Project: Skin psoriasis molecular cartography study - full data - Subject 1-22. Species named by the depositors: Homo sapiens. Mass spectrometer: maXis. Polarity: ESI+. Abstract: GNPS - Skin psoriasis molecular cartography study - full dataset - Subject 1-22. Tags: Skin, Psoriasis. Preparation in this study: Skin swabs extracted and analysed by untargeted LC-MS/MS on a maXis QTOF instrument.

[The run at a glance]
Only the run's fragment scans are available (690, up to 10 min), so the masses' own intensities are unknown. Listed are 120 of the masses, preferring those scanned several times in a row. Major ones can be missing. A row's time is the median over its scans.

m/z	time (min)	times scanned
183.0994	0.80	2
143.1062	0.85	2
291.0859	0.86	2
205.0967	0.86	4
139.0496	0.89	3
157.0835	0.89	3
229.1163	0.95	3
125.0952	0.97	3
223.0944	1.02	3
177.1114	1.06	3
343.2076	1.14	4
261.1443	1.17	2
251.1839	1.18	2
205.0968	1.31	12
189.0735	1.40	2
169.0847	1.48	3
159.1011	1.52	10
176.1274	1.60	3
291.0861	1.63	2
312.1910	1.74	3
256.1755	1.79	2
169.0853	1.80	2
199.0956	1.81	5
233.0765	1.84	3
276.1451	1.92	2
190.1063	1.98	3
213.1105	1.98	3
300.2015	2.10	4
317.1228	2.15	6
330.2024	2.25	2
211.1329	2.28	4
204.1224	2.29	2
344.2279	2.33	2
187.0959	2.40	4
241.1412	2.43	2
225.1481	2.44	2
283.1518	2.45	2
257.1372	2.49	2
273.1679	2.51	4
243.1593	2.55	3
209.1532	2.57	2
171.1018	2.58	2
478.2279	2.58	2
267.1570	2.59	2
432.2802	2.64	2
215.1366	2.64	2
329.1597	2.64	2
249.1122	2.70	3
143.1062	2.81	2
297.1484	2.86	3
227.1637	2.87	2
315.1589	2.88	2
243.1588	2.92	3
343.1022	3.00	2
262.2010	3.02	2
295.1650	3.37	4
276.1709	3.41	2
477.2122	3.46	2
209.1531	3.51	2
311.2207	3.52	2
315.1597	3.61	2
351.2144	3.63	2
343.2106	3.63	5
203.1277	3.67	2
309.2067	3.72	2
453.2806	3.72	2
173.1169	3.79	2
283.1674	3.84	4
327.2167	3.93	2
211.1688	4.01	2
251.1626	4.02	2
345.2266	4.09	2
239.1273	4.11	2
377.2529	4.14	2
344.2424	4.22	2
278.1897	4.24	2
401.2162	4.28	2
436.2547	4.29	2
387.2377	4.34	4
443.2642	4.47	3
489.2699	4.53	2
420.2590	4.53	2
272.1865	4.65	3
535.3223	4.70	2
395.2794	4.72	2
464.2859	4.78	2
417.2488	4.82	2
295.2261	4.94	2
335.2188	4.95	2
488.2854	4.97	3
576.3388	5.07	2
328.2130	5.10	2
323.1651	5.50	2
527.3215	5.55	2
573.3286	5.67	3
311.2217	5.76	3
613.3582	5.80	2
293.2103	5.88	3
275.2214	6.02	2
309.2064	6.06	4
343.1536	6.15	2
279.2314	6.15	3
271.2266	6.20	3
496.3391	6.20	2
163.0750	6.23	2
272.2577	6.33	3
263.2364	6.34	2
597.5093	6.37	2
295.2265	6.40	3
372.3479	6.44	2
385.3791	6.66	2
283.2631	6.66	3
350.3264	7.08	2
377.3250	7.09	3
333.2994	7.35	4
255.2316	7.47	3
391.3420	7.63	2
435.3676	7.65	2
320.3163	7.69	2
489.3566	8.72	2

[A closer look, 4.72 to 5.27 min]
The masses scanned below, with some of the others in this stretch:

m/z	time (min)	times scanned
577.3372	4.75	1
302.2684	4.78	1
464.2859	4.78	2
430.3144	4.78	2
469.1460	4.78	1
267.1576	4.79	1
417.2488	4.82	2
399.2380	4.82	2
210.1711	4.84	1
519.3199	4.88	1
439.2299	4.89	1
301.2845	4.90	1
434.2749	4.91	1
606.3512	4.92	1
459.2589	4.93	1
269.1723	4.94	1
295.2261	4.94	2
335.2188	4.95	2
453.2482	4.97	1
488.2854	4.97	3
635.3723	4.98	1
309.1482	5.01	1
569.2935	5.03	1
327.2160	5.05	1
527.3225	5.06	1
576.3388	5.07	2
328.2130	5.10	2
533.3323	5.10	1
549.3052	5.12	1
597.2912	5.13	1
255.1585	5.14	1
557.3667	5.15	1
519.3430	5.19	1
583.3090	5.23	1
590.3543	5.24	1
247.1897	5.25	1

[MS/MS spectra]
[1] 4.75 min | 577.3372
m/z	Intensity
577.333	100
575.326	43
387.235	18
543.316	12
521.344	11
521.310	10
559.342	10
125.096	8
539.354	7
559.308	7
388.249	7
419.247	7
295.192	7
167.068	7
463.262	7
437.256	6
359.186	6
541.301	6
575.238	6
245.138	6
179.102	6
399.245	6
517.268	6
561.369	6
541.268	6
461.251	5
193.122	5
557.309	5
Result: Tentative composition C32H49O9+.

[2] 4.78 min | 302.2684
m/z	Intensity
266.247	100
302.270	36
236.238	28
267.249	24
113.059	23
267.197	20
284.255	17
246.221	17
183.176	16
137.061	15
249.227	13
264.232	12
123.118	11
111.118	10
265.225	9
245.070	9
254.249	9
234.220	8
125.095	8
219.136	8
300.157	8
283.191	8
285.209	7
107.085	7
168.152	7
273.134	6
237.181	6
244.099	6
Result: Composition C17H36NO3+; not identified further. (p = 0.91)

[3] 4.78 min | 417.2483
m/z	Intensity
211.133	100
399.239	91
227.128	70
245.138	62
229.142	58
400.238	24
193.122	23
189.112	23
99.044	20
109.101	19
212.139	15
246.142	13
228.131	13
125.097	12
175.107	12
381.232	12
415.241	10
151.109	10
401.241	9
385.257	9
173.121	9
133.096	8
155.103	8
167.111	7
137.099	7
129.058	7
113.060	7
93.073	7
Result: Precursor loses H2O to 399.239. Tentative composition C21H37O8+. This ion alone may not settle the call. (p = 0.72)

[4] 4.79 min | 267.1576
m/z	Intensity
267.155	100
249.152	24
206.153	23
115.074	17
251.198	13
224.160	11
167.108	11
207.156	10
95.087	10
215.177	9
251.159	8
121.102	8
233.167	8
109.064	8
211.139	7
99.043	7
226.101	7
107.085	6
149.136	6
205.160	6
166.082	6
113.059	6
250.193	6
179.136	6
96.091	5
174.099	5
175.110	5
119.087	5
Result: By mass alone: 107.085 C8H11+, 95.087 C7H11+. No confident formula. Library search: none.

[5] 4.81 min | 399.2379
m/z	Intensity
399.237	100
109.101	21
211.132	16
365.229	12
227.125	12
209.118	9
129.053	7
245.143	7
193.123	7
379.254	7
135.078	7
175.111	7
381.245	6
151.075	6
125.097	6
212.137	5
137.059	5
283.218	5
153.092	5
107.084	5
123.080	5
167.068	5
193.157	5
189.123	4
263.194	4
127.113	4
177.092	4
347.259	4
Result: Tentative composition C21H35O7+. A better scan would help confirm this.

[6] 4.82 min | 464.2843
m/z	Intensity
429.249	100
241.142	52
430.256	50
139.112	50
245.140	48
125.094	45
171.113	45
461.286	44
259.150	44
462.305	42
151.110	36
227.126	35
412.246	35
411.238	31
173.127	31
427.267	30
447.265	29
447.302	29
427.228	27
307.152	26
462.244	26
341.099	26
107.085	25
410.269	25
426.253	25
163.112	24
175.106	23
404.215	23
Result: Precursor loses H2O + NH3 to 429.249. By mass alone: 163.112 C11H15O+, 107.085 C8H11+. No confident formula. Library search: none.

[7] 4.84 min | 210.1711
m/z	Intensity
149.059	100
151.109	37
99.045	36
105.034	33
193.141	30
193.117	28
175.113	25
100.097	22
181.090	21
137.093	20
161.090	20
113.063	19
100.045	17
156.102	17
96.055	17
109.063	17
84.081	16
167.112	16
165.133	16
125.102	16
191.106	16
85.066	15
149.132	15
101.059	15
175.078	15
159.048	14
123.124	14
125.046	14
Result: By mass alone: 149.132 C11H17+. No confident formula. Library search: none.

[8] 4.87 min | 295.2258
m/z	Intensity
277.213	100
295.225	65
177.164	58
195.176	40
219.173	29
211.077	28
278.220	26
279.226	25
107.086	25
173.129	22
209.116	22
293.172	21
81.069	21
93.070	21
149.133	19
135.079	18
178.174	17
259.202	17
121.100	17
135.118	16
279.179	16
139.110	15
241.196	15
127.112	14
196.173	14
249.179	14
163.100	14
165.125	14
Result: Precursor loses 3 H2O to 241.196. Fragment formulas: 219.173 C15H23O+, 209.116 C12H17O3+, 177.164 C13H21+, 107.086 C8H11+, 93.070 C7H9+, 81.069 C6H9+. Composition C18H31O3+; not identified further.

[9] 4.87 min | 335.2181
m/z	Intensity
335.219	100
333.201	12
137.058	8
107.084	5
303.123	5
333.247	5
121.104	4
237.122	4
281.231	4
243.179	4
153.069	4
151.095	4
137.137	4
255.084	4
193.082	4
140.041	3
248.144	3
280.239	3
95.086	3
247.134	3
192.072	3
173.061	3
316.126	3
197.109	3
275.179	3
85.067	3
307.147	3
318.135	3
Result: Tentative composition C18H32NaO4+. This ion alone may not settle the call.

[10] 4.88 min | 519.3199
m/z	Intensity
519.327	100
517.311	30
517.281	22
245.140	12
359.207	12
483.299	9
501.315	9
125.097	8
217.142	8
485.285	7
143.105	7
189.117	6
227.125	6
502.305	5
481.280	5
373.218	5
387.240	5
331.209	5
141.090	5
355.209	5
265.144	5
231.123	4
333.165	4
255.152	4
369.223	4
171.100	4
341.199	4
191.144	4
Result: Precursor loses 2 H2O to 483.299. By mass alone: 125.097 C8H13O+. No confident formula. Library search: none.

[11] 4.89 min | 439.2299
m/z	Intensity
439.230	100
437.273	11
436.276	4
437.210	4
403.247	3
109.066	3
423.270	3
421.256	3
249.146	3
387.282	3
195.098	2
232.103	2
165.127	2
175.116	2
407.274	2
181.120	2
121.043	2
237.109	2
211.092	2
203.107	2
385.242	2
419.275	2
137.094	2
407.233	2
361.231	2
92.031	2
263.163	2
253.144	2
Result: Composition C21H36NaO8+; not identified further. This ion alone may not settle the call.

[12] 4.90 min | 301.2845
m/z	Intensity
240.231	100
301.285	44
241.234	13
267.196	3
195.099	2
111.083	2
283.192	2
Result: [M+H]+ of C17H36N2O2; a weak lead is lauramidopropyl dimethylamine oxide, CCCCCCCCCCCC(=O)NCCC[N+](C)(C)[O-] or something close to it. A better scan would help confirm this. (p = 0.55)

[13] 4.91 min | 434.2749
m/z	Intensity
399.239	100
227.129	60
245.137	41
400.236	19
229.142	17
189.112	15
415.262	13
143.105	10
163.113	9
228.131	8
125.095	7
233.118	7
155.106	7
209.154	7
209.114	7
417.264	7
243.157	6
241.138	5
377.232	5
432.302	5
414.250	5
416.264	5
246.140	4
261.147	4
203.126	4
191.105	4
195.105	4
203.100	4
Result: Precursor loses H2O + NH3 to 399.239. Assigned ions: 399.239 C21H35O7+, 227.129 C12H19O4+. Tentative composition C21H40NO8+.

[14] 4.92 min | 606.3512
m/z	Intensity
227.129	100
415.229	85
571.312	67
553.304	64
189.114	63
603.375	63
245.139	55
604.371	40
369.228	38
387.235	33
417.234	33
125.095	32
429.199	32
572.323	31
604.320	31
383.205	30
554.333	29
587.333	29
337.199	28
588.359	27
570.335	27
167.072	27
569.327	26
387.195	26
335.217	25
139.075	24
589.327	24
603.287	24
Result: Precursor loses NH3 to 589.327, H2O + NH3 to 571.312. No confident formula. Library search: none.

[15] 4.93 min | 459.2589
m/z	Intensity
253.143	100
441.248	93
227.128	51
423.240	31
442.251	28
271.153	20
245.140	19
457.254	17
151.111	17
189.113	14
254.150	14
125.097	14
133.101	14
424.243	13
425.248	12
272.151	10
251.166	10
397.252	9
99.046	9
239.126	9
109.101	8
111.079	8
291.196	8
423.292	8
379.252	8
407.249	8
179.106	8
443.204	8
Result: Best formula C23H38O9 as [M+H]+; not identified further.

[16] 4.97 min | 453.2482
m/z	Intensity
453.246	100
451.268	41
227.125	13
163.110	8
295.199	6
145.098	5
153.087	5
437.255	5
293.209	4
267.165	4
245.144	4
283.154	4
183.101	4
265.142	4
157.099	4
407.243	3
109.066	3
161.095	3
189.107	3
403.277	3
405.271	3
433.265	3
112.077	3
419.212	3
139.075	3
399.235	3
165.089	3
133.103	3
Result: By mass alone: 112.077 C6H10NO+, 109.066 C7H9O+. No confident formula. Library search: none.

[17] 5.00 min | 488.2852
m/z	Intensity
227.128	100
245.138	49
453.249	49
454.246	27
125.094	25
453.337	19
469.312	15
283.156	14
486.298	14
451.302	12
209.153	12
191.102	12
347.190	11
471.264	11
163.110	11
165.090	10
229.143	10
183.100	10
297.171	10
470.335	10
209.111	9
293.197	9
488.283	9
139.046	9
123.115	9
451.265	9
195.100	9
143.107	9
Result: Precursor loses H2O + NH3 to 453.249. No confident formula. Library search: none.

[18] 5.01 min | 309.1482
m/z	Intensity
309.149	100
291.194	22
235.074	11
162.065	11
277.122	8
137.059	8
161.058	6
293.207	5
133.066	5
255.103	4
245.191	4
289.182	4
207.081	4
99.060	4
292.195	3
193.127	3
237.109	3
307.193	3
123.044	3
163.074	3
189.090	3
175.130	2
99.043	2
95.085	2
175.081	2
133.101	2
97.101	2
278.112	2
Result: Precursor loses CH4O to 277.122. Tentative composition C20H21O3+.

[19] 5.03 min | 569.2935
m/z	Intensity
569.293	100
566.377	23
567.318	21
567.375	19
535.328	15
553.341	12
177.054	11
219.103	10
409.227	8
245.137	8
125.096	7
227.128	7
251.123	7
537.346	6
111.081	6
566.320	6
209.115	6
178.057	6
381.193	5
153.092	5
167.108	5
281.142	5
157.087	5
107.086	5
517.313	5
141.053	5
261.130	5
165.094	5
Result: By mass alone: 157.087 C8H13O3+, 111.081 C7H11O+, 107.086 C8H11+. No confident formula. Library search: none.

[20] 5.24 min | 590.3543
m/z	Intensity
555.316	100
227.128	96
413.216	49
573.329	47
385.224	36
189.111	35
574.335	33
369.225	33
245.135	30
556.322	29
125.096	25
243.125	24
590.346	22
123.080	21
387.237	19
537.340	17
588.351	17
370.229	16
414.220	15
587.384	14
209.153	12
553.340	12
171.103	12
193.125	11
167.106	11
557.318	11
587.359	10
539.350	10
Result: Composition C29H52NO11+; not identified further. (p = 0.94)

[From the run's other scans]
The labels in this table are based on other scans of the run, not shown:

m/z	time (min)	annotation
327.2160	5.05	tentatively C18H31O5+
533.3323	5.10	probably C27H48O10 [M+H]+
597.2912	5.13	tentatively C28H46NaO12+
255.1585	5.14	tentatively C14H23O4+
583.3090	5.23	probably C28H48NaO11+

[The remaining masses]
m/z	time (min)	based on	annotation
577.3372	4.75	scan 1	tentatively C32H49O9+
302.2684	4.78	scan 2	C17H36NO3+
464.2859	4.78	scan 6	not assigned
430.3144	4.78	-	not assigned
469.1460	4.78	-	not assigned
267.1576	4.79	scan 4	not assigned
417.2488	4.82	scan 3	tentatively C21H37O8+
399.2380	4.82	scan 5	tentatively C21H35O7+
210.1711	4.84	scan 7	not assigned
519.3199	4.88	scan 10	not assigned
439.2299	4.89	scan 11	probably C21H36NaO8+
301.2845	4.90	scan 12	tentatively lauramidopropyl dimethylamine oxide or an isomer, C17H36N2O2 [M+H]+, usually a lab contaminant
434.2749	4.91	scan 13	tentatively C21H40NO8+
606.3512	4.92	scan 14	not assigned
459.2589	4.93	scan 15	probably C23H38O9 [M+H]+
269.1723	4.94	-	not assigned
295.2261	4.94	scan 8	probably C18H31O3+
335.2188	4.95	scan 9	tentatively C18H32NaO4+
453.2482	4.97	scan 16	not assigned
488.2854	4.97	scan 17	not assigned
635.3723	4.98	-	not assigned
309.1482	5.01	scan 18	tentatively C20H21O3+
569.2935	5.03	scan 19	not assigned
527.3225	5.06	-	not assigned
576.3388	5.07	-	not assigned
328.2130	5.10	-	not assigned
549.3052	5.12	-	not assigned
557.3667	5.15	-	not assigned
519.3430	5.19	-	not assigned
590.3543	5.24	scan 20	C29H52NO11+
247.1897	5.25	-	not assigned